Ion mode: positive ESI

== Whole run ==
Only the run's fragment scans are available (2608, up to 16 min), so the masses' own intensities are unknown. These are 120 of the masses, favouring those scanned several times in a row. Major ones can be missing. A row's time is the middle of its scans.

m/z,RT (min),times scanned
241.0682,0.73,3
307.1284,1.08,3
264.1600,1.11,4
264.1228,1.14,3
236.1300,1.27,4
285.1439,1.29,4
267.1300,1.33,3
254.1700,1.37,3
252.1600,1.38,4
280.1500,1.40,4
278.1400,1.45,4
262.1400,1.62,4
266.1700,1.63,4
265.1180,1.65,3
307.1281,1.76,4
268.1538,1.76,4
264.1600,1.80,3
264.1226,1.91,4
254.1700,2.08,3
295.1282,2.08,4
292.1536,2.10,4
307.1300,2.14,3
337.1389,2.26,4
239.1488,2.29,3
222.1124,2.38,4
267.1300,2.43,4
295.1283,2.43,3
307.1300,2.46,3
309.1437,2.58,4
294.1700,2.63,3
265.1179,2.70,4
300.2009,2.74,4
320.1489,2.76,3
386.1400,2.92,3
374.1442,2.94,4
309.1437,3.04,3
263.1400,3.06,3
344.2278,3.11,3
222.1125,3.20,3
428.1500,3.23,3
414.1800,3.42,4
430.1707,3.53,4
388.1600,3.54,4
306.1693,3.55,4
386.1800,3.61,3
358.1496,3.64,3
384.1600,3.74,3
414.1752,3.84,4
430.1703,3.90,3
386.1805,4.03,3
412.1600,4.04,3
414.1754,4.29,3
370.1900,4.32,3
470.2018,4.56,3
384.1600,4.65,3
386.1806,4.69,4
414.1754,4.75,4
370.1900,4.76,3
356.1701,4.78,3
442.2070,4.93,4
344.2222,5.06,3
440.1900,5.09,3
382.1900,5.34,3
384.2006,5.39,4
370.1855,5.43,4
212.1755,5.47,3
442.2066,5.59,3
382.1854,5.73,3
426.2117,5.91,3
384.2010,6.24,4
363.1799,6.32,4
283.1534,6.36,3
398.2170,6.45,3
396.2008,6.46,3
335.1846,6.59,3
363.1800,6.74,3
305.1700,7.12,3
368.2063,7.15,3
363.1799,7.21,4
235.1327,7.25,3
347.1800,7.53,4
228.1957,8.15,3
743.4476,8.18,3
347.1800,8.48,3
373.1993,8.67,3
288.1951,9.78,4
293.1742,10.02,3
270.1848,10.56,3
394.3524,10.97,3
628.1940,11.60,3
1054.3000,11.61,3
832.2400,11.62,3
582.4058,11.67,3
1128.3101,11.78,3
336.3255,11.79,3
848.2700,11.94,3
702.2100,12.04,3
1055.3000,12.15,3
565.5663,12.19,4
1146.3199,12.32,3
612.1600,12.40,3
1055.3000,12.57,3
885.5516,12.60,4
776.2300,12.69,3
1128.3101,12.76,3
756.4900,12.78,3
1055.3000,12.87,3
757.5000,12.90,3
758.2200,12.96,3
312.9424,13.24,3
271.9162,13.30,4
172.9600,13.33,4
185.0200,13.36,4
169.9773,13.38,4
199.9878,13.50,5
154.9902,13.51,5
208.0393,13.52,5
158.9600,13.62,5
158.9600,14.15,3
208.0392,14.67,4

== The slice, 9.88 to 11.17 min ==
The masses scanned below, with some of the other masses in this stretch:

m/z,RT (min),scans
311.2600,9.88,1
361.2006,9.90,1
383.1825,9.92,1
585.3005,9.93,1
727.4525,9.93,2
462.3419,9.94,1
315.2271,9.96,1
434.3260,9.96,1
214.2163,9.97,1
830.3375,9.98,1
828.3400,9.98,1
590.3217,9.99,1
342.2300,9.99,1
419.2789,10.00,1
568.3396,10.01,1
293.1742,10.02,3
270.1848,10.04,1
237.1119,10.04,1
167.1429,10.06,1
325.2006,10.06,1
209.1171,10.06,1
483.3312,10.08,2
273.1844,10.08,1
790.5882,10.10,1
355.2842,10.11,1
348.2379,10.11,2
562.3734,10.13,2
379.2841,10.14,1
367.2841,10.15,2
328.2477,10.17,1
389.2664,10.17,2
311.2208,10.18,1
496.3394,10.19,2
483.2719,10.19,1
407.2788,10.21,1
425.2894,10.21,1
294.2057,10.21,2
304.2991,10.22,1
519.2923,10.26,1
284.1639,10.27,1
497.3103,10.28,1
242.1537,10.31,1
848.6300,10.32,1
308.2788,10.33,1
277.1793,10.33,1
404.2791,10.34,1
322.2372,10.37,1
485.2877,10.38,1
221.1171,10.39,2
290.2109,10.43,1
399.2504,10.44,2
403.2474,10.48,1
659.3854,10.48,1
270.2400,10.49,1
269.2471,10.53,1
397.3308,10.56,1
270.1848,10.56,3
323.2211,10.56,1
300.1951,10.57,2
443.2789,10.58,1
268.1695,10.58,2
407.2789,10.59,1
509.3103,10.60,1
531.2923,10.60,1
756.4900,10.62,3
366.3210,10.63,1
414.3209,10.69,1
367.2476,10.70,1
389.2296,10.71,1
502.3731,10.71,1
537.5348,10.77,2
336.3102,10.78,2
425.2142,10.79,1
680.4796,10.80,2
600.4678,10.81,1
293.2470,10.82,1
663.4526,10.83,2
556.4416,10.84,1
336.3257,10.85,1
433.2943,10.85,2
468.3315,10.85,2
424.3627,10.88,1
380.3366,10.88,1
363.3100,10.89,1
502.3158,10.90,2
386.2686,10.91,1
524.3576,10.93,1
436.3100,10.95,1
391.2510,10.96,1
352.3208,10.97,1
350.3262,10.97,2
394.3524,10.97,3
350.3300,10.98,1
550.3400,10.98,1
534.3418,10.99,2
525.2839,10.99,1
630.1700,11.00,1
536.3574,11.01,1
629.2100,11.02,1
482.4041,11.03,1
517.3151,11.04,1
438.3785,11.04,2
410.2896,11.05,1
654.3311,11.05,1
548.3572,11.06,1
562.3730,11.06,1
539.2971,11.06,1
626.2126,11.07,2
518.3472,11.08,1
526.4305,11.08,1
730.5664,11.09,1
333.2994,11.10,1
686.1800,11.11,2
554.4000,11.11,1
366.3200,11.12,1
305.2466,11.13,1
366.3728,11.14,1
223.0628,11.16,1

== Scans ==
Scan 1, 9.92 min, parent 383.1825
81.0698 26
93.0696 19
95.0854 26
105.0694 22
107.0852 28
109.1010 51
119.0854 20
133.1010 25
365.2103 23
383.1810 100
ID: Ion C21H28NaO5+, likely [M+Na]+ of C21H28O5; structure open.
Peak assignments:
- 81.0698 C6H9+
- 93.0696 C7H9+
- 95.0854 C7H11+
- 105.0694 C8H9+
- 107.0852 C8H11+
- 109.1010 C8H13+
- 119.0854 C9H11+
- 383.1810 C21H28NaO5+ (precursor)

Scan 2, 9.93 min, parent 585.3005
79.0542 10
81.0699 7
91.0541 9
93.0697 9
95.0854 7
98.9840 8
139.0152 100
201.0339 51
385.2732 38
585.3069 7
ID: Low-mass fragments fit 95.0854 C7H11+, 93.0697 C7H9+, 91.0541 C7H7+, 81.0699 C6H9+, 79.0542 C6H7+. Formula candidates: C26H50O12P+, score 0.26; C31H46NaO9+, score 0.13. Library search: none.

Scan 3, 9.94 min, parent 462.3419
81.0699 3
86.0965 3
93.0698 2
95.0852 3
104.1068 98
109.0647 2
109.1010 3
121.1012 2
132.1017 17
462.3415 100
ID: [M+H]+ of C24H47NO7; a weak lead is LDGCC 14:0, CCCCCCCCCCCCCC(=O)OCC(O)COC(OCC[N+](C)(C)C)C(=O)[O-] or something close to it.
Chance of each structure for C24H47NO7 [M+H]+:
- LDGCC 14:0, CCCCCCCCCCCCCC(=O)OCC(O)COC(OCC[N+](C)(C)C)C(=O)[O-]: 44%
- none of these: 56%
Peak assignments:
- 104.1068 C5H14NO+
- 132.1017 C6H14NO2+
- 462.3415 C24H48NO7+ (precursor)

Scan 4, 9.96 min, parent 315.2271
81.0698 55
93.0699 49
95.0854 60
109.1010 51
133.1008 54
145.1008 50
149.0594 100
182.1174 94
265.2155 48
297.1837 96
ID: Ion C16H31N2O4+, likely [M+NH4]+ of C16H27NO4; structure open. This scan alone may not settle the call.
Peak assignments:
- 81.0698 C6H9+
- 93.0699 C7H9+
- 95.0854 C7H11+
- 109.1010 C8H13+
- 149.0594 C9H9O2+
- 182.1174 C10H16NO2+

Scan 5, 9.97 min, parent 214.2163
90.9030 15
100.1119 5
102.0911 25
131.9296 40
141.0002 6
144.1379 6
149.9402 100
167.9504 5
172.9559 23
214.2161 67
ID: Likely inorganic or metal-containing ion.

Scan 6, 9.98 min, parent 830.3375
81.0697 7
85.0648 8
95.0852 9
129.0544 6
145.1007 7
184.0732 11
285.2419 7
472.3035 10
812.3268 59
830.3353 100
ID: Neutral losses: H2O to 812.3268. Low-mass fragments fit 129.0544 C6H9O3+, 95.0852 C7H11+, 85.0648 C5H9O+, 81.0697 C6H9+. Formula: undetermined. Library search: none.

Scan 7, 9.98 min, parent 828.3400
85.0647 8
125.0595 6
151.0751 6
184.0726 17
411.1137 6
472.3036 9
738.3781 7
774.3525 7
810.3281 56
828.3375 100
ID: Neutral losses: H2O to 810.3281. Low-mass fragments fit 125.0595 C7H9O2+, 85.0647 C5H9O+. Formula: undetermined. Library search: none.

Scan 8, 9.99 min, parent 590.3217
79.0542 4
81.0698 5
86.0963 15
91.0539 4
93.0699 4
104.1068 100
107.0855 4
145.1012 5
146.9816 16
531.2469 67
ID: A weak lead: LPC 22:6, C30H50NO7P, [M+Na]+.
Peak assignments:
- 79.0542 C6H7+
- 81.0698 C6H9+
- 86.0963 C5H12N+
- 91.0539 C7H7+
- 93.0699 C7H9+
- 104.1068 C5H14NO+
- 107.0855 C8H11+
- 146.9816 C2H5NaO4P+
- 531.2469 C27H41NaO7P+ (loss of C3H9N)

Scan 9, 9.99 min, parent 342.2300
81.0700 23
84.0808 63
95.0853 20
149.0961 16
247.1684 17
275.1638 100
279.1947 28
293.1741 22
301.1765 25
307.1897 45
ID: Low-mass fragments fit 149.0961 C10H13O+, 95.0853 C7H11+, 84.0808 C5H10N+, 81.0700 C6H9+. Formula: undetermined. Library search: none.

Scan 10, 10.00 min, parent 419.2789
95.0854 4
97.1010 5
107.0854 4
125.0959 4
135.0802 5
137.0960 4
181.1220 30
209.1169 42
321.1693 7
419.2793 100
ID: Composition C25H39O5+; not identified further. Class: Prenol lipids.
Peak assignments:
- 95.0854 C7H11+
- 97.1010 C7H13+
- 107.0854 C8H11+
- 125.0959 C8H13O+
- 135.0802 C9H11O+
- 137.0960 C9H13O+
- 181.1220 C11H17O2+
- 209.1169 C12H17O3+
- 321.1693 C18H25O5+ (loss of C7H14)
- 419.2793 C25H39O5+ (precursor)

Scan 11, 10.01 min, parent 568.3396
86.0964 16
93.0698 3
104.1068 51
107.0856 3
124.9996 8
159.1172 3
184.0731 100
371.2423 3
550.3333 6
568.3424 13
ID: Comes out with scan 8, and the two masses fit one molecule, C30H50NO7P, as [M+Na]+ there and [M+H]+ here. lysophosphatidylcholine; LPC 22:6; C30H50NO7P; [M+H]+.
Peak assignments:
- 86.0964 C5H12N+
- 104.1068 C5H14NO+
- 124.9996 C2H6O4P+
- 184.0731 C5H15NO4P+
- 568.3424 C30H51NO7P+ (precursor)

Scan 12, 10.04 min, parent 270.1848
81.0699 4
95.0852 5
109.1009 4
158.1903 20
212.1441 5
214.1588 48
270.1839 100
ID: Ion C18H24NO+, likely [M+H]+ of C18H23NO; structure open. Class: Indoles and derivatives.
Peak assignments:
- 81.0699 C6H9+
- 95.0852 C7H11+
- 109.1009 C8H13+
- 214.1588 C15H20N+ (loss of C3H4O)
- 270.1839 C18H24NO+ (precursor)

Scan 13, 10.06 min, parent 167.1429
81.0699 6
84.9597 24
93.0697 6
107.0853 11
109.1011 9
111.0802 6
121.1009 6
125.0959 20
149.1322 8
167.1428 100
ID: Composition C11H19O+; not identified further.
Peak assignments:
- 81.0699 C6H9+ (loss of C5H10O)
- 93.0697 C7H9+ (loss of C4H10O)
- 107.0853 C8H11+ (loss of C3H8O)
- 109.1011 C8H13+ (loss of C3H6O)
- 111.0802 C7H11O+ (loss of C4H8)
- 121.1009 C9H13+ (loss of C2H6O)
- 125.0959 C8H13O+ (loss of C3H6)
- 149.1322 C11H17+ (loss of H2O)
- 167.1428 C11H19O+ (precursor)

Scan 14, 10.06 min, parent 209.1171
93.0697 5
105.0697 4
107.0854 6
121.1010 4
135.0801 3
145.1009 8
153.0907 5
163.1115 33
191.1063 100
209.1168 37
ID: Composition C12H17O3+; not identified further.
Peak assignments:
- 93.0697 C7H9+
- 105.0697 C8H9+
- 107.0854 C8H11+
- 121.1010 C9H13+ (loss of C3H4O3)
- 153.0907 C9H13O2+ (loss of C3H4O)
- 163.1115 C11H15O+ (loss of CH2O2)
- 191.1063 C12H15O2+ (loss of H2O)
- 209.1168 C12H17O3+ (precursor)

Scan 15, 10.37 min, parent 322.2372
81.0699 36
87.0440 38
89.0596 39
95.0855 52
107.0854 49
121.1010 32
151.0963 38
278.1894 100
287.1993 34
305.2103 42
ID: Ion C19H32NO3+, likely [M+NH4]+ of C19H28O3; structure open.
Peak assignments:
- 81.0699 C6H9+
- 87.0440 C4H7O2+
- 95.0855 C7H11+
- 107.0854 C8H11+
- 121.1010 C9H13+
- 287.1993 C19H27O2+ (loss of H2O + NH3)
- 305.2103 C19H29O3+ (loss of NH3)

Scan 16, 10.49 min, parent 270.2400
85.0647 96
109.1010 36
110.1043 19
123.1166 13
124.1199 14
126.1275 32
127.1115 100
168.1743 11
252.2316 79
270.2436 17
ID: Formula: undetermined. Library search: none.

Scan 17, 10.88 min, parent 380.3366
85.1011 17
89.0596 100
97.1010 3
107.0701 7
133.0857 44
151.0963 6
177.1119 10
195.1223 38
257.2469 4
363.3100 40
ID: [M+NH4]+ of C20H42O5; probably 3,6,9,12-Tetraoxatetracosan-1-ol, CCCCCCCCCCCCOCCOCCOCCOCCO or a near isomer.
Peak assignments:
- 85.1011 C6H13+
- 107.0701 C4H11O3+
- 151.0963 C6H15O4+
- 195.1223 C8H19O5+
- 363.3100 C20H43O5+ (loss of NH3)

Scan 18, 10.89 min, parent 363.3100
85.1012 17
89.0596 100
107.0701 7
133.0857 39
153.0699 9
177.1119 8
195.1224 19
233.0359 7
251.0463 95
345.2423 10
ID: Elutes with scan 17, and the two masses fit one molecule, C20H42O5, as [M+NH4]+ there and [M+H]+ here. [M+H]+ of C20H42O5; a weak lead is 3,6,9,12-Tetraoxatetracosan-1-ol, CCCCCCCCCCCCOCCOCCOCCOCCO or something close to it. Class: Organooxygen compounds.
Peak assignments:
- 85.1012 C6H13+
- 107.0701 C4H11O3+
- 195.1224 C8H19O5+

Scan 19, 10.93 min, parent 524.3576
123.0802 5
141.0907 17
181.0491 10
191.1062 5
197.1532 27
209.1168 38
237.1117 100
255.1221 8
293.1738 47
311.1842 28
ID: Ion C29H50NO7+, likely [M+NH4]+ of C29H46O7; structure open.
Peak assignments:
- 123.0802 C8H11O+
- 141.0907 C8H13O2+
- 181.0491 C9H9O4+
- 191.1062 C12H15O2+
- 197.1532 C12H21O2+
- 209.1168 C12H17O3+
- 237.1117 C13H17O4+
- 255.1221 C13H19O5+
- 293.1738 C17H25O4+
- 311.1842 C17H27O5+

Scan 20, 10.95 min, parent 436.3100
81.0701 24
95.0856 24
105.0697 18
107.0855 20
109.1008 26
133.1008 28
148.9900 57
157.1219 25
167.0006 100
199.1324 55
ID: Low-mass fragments fit 157.1219 C9H17O2+, 109.1008 C8H13+, 107.0855 C8H11+, 105.0697 C8H9+, 95.0856 C7H11+, 81.0701 C6H9+. Formula candidates: C22H46NO5S+, score 0.09. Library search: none.

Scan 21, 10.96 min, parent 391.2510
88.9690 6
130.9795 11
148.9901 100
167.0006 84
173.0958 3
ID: Ion C20H39O5S+, likely [M+H]+ of C20H38O5S; structure open.
Chance of each structure for C20H38O5S [M+H]+:
- CCCCC(CC)COC(=O)CS(=O)CC(=O)OCC(CC)CCCC (in silico): 13%
- bis(2-ethylhexyl) 2-hydroxysulfanylbutanedioate, CCCCC(CC)COC(=O)CC(SO)C(=O)OCC(CC)CCCC: 4%
- none of these: 83%
Peak assignments:
- 88.9690 C2HO2S+
- 130.9795 C4H3O3S+
- 148.9901 C4H5O4S+
- 167.0006 C4H7O5S+

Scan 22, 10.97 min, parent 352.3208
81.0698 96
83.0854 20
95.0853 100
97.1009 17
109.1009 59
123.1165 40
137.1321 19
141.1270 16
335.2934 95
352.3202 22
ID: Ion C22H42NO2+, likely [M+NH4]+ of C22H38O2; structure open.
Peak assignments:
- 81.0698 C6H9+
- 83.0854 C6H11+
- 95.0853 C7H11+
- 97.1009 C7H13+
- 109.1009 C8H13+
- 123.1165 C9H15+
- 137.1321 C10H17+
- 141.1270 C9H17O+
- 335.2934 C22H39O2+ (loss of NH3)
- 352.3202 C22H42NO2+ (precursor)

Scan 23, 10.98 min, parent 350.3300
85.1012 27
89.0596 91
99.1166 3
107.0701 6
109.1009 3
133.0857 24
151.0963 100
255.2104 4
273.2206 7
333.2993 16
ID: Low-mass fragments fit 107.0701 C4H11O3+, 89.0596 C4H9O2+, 85.1012 C6H13+. Formula: undetermined. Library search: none.

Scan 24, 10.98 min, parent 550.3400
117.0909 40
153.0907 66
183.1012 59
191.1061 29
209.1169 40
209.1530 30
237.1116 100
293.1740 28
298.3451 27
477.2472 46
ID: Best ion formula, uncertain: C27H52NO8S+. This spectrum alone may not be enough to confirm it.
Peak assignments:
- 117.0909 C6H13O2+
- 153.0907 C9H13O2+
- 183.1012 C10H15O3+
- 191.1061 C12H15O2+
- 209.1169 C12H17O3+
- 209.1530 C13H21O2+
- 237.1116 C13H17O4+
- 293.1740 C17H25O4+
- 298.3451 C20H44N+

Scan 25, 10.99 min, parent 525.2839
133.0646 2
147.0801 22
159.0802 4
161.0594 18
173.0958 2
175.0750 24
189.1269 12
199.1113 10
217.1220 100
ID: Level 4: C31H41O7+.
Peak assignments:
- 147.0801 C10H11O+
- 161.0594 C10H9O2+
- 175.0750 C11H11O2+
- 189.1269 C13H17O+
- 199.1113 C14H15O+
- 217.1220 C14H17O2+

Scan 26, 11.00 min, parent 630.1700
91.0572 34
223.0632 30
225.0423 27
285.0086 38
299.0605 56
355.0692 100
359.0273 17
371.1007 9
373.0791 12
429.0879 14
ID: Likely siloxane background ion.

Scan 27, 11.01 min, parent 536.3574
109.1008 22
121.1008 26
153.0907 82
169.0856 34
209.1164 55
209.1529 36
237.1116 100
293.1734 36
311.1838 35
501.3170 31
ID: Ion C30H50NO7+, likely [M+NH4]+ of C30H46O7; structure open.
Peak assignments:
- 109.1008 C8H13+
- 121.1008 C9H13+
- 153.0907 C9H13O2+
- 169.0856 C9H13O3+
- 209.1164 C12H17O3+
- 209.1529 C13H21O2+
- 237.1116 C13H17O4+
- 293.1734 C17H25O4+
- 311.1838 C17H27O5+

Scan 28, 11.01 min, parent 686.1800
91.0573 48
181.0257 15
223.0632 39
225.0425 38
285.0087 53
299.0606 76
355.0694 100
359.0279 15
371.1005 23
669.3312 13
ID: Likely siloxane background ion.

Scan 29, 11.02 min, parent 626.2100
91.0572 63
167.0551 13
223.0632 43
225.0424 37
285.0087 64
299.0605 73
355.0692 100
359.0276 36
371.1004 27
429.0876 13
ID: Likely siloxane background ion.

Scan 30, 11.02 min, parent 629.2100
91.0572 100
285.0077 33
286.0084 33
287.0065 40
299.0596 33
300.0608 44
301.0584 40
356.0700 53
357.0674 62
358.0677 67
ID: Formula: undetermined. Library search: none.

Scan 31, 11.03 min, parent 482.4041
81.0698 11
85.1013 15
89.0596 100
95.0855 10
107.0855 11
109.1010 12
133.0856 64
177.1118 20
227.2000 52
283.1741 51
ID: Ion C25H56NO7+, likely [M+NH4]+ of C25H52O7; structure open. Class: Organooxygen compounds. This scan alone may not settle the call.
Chance of each structure for C25H52O7 [M+NH4]+:
- CCCCCCCCCCCCCOCCOCCOCCOCCOCCOCCO: 22%
- CCCCCCCCCCCC(C)OCCOCCOCCOCCOCCOCCO (in silico): 6%
- none of these: 72%
Peak assignments:
- 81.0698 C6H9+
- 85.1013 C6H13+
- 95.0855 C7H11+
- 107.0855 C8H11+
- 109.1010 C8H13+
- 227.2000 C14H27O2+
- 283.1741 C12H27O7+

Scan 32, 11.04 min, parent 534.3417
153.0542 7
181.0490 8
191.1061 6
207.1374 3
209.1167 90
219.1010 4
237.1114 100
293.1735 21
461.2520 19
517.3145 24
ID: Ion C30H48NO7+, likely [M+NH4]+ of C30H44O7; structure open.
Peak assignments:
- 153.0542 C8H9O3+
- 181.0490 C9H9O4+
- 191.1061 C12H15O2+
- 209.1167 C12H17O3+
- 237.1114 C13H17O4+
- 293.1735 C17H25O4+
- 461.2520 C26H37O7+ (loss of C4H11N)
- 517.3145 C30H45O7+ (loss of NH3)

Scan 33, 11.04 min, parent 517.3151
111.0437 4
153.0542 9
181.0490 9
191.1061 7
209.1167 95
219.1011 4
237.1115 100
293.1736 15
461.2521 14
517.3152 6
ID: Elutes with scan 32, and the two masses fit one molecule, C30H44O7, as [M+NH4]+ there and [M+H]+ here. The ion is then C30H45O7+.
Peak assignments:
- 111.0437 C6H7O2+
- 153.0542 C8H9O3+
- 181.0490 C9H9O4+
- 191.1061 C12H15O2+
- 209.1167 C12H17O3+
- 219.1011 C13H15O3+
- 237.1115 C13H17O4+
- 293.1736 C17H25O4+
- 461.2521 C26H37O7+ (loss of C4H8)
- 517.3152 C30H45O7+ (precursor)

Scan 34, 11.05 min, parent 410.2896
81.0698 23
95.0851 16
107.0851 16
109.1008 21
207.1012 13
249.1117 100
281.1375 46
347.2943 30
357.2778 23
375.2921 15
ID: Formula candidates: C23H40NO5+, score 0.51. Under C23H40NO5+: assigned ions: 281.1375 C15H21O5+, 207.1012 C12H15O3+, 109.1008 C8H13+, 107.0851 C8H11+, 95.0851 C7H11+, 81.0698 C6H9+. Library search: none.

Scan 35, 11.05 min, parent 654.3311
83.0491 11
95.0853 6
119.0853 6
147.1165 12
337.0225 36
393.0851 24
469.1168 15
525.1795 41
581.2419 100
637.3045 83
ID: Tentatively CC(C)(C)c1ccc(OP2(=O)OCC3(CO2)COP(=O)(Oc2ccc(C(C)(C)C)cc2C(C)(C)C)OC3)c(C(C)(C)C)c1 (C33H50O8P2, [M+NH4]+).
Chance of each structure for C33H50O8P2 [M+NH4]+:
- CC(C)(C)c1ccc(OP2(=O)OCC3(CO2)COP(=O)(Oc2ccc(C(C)(C)C)cc2C(C)(C)C)OC3)c(C(C)(C)C)c1: 65%
- none of these: 35%
Peak assignments:
- 83.0491 C5H7O+
- 95.0853 C7H11+
- 119.0853 C9H11+
- 147.1165 C11H15+
- 337.0225 C11H15O8P2+
- 393.0851 C15H23O8P2+
- 469.1168 C21H27O8P2+
- 525.1795 C25H35O8P2+
- 581.2419 C29H43O8P2+ (loss of C4H11N)
- 637.3045 C33H51O8P2+ (loss of NH3)

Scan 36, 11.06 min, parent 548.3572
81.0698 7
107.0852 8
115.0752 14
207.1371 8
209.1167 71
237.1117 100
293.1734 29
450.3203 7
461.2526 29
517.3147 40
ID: Neutral losses: CH5N to 517.3147. Formula candidates: C31H50NO7+, score 0.86. Under C31H50NO7+: peaks explained: 517.3147 C30H45O7+, 461.2526 C26H37O7+, 450.3203 C26H44NO5+, 293.1734 C17H25O4+, 237.1117 C13H17O4+, 209.1167 C12H17O3+, 207.1371 C13H19O2+, 115.0752 C6H11O2+, 107.0852 C8H11+, 81.0698 C6H9+. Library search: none.

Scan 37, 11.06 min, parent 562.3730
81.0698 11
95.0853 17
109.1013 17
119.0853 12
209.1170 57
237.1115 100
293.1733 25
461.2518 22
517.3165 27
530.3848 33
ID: Best ion formula, uncertain: C32H52NO7+.
Peak assignments:
- 81.0698 C6H9+
- 95.0853 C7H11+
- 109.1013 C8H13+
- 119.0853 C9H11+
- 209.1170 C12H17O3+
- 237.1115 C13H17O4+
- 293.1733 C17H25O4+
- 461.2518 C26H37O7+
- 517.3165 C30H45O7+ (loss of C2H7N)

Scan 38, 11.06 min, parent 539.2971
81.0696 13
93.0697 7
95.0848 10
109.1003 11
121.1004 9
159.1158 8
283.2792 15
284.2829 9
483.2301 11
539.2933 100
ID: Appears at about the same time as scan 32, and the two masses fit one molecule, C30H44O7, as [M+NH4]+ there and [M+Na]+ here. From this scan alone: Low-mass fragments fit 121.1004 C9H13+, 109.1003 C8H13+, 95.0848 C7H11+, 93.0697 C7H9+, 81.0696 C6H9+. Formula: undetermined. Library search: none.

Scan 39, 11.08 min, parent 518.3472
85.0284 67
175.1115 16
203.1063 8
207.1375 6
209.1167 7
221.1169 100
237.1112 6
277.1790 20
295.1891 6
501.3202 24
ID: Ion C30H48NO6+, likely [M+NH4]+ of C30H44O6; structure open.
Peak assignments:
- 85.0284 C4H5O2+
- 175.1115 C12H15O+
- 203.1063 C13H15O2+
- 207.1375 C13H19O2+
- 209.1167 C12H17O3+
- 221.1169 C13H17O3+
- 237.1112 C13H17O4+
- 277.1790 C17H25O3+
- 295.1891 C17H27O4+
- 501.3202 C30H45O6+ (loss of NH3)

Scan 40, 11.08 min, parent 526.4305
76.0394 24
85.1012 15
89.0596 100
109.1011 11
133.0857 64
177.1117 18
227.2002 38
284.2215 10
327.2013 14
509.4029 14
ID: Composition C27H60NO8+; not identified further. Class: Organooxygen compounds.
Peak assignments:
- 85.1012 C6H13+
- 109.1011 C8H13+
- 227.2002 C14H27O2+
- 284.2215 C16H30NO3+
- 327.2013 C14H31O8+
- 509.4029 C27H57O8+ (loss of NH3)

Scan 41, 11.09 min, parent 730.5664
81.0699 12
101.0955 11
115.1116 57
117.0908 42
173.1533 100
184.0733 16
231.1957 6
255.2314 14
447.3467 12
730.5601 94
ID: Low-mass fragments fit 173.1533 C10H21O2+, 117.0908 C6H13O2+, 115.1116 C7H15O+, 81.0699 C6H9+. Formula: undetermined. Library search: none.

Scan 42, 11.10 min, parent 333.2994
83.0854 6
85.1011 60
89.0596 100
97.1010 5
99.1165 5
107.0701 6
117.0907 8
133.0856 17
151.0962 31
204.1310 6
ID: [M+H]+ of C19H40O4; a weak lead is 2-[2-(2-tridecoxyethoxy)ethoxy]ethanol, CCCCCCCCCCCCCOCCOCCOCCO or something close to it. Class: Organooxygen compounds.
Peak assignments:
- 83.0854 C6H11+
- 85.1011 C6H13+
- 97.1010 C7H13+
- 99.1165 C7H15+
- 107.0701 C4H11O3+
- 117.0907 C6H13O2+
- 151.0962 C6H15O4+

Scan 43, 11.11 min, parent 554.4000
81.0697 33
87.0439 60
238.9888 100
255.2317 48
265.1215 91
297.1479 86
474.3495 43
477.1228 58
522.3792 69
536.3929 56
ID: Low-mass fragments fit 87.0439 C4H7O2+, 81.0697 C6H9+. Formula: undetermined. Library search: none.

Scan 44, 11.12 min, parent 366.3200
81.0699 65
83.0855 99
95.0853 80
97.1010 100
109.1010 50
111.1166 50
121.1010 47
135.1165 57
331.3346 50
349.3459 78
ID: Composition C19H44NO5+; not identified further. Class: Organooxygen compounds. This scan alone may not settle the call.
Peak assignments:
- 81.0699 C6H9+
- 83.0855 C6H11+
- 95.0853 C7H11+
- 97.1010 C7H13+
- 109.1010 C8H13+
- 111.1166 C8H15+
- 121.1010 C9H13+
- 135.1165 C10H15+

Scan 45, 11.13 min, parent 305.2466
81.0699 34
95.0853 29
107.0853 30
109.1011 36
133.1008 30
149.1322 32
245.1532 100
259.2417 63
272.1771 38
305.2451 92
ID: Ion C20H33O2+, likely [M+H]+ of C20H32O2; structure open.
Peak assignments:
- 81.0699 C6H9+
- 95.0853 C7H11+
- 107.0853 C8H11+
- 109.1011 C8H13+
- 149.1322 C11H17+
- 259.2417 C19H31+ (loss of CH2O2)
- 305.2451 C20H33O2+ (precursor)

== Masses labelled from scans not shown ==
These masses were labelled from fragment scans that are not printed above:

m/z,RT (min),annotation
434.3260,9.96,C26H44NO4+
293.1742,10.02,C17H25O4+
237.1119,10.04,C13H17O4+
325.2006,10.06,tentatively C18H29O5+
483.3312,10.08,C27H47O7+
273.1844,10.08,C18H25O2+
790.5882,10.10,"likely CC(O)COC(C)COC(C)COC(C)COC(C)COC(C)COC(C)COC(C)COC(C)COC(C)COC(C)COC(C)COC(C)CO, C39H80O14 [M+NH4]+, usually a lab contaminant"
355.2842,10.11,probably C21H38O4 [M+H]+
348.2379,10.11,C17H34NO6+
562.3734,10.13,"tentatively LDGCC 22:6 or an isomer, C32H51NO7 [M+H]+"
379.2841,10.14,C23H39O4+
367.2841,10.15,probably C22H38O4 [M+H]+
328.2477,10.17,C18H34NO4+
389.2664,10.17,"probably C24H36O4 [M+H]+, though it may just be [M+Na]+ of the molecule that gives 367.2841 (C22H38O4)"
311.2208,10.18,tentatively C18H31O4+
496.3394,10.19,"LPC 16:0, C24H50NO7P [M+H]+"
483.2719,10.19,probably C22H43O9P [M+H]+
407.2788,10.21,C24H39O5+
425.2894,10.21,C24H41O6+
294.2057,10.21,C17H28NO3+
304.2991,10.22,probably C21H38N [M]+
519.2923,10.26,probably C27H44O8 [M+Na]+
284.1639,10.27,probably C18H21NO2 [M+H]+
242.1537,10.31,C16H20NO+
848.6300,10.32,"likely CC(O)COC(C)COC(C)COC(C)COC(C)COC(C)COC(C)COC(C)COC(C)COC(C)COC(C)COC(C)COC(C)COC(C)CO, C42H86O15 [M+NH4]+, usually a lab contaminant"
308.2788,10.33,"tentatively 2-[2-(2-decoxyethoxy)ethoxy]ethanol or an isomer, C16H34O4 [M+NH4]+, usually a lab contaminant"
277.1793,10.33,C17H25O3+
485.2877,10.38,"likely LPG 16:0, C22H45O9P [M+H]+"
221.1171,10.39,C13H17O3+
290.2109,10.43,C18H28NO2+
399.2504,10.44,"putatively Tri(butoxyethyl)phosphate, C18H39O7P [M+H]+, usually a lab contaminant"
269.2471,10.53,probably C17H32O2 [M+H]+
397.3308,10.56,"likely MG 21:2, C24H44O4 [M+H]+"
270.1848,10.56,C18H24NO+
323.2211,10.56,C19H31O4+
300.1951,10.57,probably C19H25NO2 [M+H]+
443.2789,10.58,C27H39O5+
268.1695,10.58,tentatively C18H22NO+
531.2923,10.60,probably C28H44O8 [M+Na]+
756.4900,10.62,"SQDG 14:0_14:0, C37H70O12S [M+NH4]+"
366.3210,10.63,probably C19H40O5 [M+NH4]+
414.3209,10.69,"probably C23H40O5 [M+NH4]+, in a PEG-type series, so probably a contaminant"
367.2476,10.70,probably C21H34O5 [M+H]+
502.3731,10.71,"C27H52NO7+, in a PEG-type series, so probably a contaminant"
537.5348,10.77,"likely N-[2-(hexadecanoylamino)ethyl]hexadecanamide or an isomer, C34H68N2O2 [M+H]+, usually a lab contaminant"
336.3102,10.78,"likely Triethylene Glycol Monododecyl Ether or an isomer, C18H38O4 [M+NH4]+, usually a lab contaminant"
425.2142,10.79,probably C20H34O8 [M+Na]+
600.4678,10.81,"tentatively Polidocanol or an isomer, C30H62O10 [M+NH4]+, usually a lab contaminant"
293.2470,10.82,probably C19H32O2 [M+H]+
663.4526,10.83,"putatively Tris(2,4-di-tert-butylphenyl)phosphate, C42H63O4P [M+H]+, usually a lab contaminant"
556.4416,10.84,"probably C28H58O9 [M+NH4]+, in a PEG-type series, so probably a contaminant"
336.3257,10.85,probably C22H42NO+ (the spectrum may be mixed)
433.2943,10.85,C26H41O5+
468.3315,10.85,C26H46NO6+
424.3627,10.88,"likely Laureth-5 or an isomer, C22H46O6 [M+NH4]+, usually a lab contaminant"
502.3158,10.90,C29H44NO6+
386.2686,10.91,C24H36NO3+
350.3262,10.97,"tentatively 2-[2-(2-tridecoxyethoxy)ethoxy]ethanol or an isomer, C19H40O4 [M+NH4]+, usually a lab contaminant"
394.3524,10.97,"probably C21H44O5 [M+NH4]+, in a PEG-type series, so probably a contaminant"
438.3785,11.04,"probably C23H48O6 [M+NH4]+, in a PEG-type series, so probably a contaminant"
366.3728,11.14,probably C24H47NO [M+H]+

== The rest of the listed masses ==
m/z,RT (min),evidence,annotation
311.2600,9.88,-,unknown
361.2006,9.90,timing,probably [M+H]+ of the molecule that gives 383.1825 (C21H28O5)
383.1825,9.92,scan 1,probably C21H28O5 [M+Na]+
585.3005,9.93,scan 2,unknown
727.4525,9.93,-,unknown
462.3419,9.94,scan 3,"tentatively LDGCC 14:0 or an isomer, C24H47NO7 [M+H]+"
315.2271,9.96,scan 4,probably C16H27NO4 [M+NH4]+
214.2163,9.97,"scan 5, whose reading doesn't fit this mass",unknown
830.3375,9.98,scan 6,unknown
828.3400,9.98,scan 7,unknown
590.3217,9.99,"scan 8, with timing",probably [M+Na]+ of the molecule that gives 568.3396 (LPC 22:6)
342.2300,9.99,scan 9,unknown
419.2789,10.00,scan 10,C25H39O5+
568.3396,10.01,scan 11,"LPC 22:6, C30H50NO7P [M+H]+"
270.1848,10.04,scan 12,probably C18H23NO [M+H]+
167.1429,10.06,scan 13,C11H19O+
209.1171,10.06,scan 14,C12H17O3+
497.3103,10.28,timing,probably [M+H]+ of the molecule that gives 519.2923 (C27H44O8)
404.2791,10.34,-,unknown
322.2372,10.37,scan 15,probably C19H28O3 [M+NH4]+
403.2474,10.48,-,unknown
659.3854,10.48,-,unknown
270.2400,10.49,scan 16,unknown
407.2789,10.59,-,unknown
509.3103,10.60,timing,probably [M+H]+ of the molecule that gives 531.2923 (C28H44O8)
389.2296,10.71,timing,probably [M+Na]+ of the molecule that gives 367.2476 (C21H34O5)
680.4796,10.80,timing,"probably [M+NH4]+ of the molecule that gives 663.4526 (putatively Tris(2,4-di-tert-butylphenyl)phosphate), usually a lab contaminant"
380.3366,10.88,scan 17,"likely 3,6,9,12-Tetraoxatetracosan-1-ol or an isomer, C20H42O5 [M+NH4]+, usually a lab contaminant"
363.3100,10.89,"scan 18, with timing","probably [M+H]+ of the molecule that gives 380.3366 (likely 3,6,9,12-Tetraoxatetracosan-1-ol or an isomer), usually a lab contaminant"
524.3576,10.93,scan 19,probably C29H46O7 [M+NH4]+
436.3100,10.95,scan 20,unknown
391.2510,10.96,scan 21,probably C20H38O5S [M+H]+
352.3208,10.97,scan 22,probably C22H38O2 [M+NH4]+
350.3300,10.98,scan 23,unknown
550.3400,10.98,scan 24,tentatively C27H52NO8S+
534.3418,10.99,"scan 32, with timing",probably [M+NH4]+ of the molecule that gives 517.3151 (C30H44O7)
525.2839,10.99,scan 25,C31H41O7+
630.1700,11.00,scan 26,probably a siloxane background ion
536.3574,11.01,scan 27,probably C30H46O7 [M+NH4]+
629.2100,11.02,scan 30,unknown
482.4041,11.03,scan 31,"probably C25H52O7 [M+NH4]+, in a PEG-type series, so probably a contaminant"
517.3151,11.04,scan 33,probably C30H44O7 [M+H]+
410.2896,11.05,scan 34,unknown
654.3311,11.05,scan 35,"tentatively CC(C)(C)c1ccc(OP2(=O)OCC3(CO2)COP(=O)(Oc2ccc(C(C)(C)C)cc2C(C)(C)C)OC3)c(C(C)(C)C)c1, C33H50O8P2 [M+NH4]+, usually a lab contaminant"
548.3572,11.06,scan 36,unknown
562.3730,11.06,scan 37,tentatively C32H52NO7+
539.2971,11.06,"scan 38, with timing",probably [M+Na]+ of the molecule that gives 517.3151 (C30H44O7)
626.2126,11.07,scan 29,probably a siloxane background ion
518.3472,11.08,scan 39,probably C30H44O6 [M+NH4]+
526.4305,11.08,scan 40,"C27H60NO8+, in a PEG-type series, so probably a contaminant"
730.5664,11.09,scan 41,unknown
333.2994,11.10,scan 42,"tentatively 2-[2-(2-tridecoxyethoxy)ethoxy]ethanol or an isomer, C19H40O4 [M+H]+, usually a lab contaminant"
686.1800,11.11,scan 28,probably a siloxane background ion
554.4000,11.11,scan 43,unknown
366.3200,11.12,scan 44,probably C19H44NO5+
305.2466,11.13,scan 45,probably C20H32O2 [M+H]+
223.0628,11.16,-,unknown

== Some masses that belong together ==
- At 9.92 min, 2 masses probably come from one molecule, C21H28O5: 383.1825 [M+Na]+ and 361.2006 [M+H]+.
- At 10.01 min, 2 masses probably come from one molecule, LPC 22:6 (C30H50NO7P): 568.3396 [M+H]+ and 590.3217 [M+Na]+.
- At 10.26 min, 2 masses probably come from one molecule, C27H44O8: 519.2923 [M+Na]+ and 497.3103 [M+H]+.
- At 10.60 min, 2 masses probably come from one molecule, C28H44O8: 531.2923 [M+Na]+ and 509.3103 [M+H]+.
- At 10.70 min, 2 masses probably come from one molecule, C21H34O5: 367.2476 [M+H]+ and 389.2296 [M+Na]+.
- At 10.83 min, 2 masses probably come from one molecule, putatively Tris(2,4-di-tert-butylphenyl)phosphate (C42H63O4P), usually a lab contaminant: 663.4526 [M+H]+ and 680.4796 [M+NH4]+.
- At 10.88 min, 2 masses probably come from one molecule, likely 3,6,9,12-Tetraoxatetracosan-1-ol or an isomer (C20H42O5), usually a lab contaminant: 380.3366 [M+NH4]+ and 363.3100 [M+H]+.
- At 11.04 min, 3 masses probably come from one molecule, C30H44O7: 517.3151 [M+H]+, 539.2971 [M+Na]+ and 534.3418 [M+NH4]+.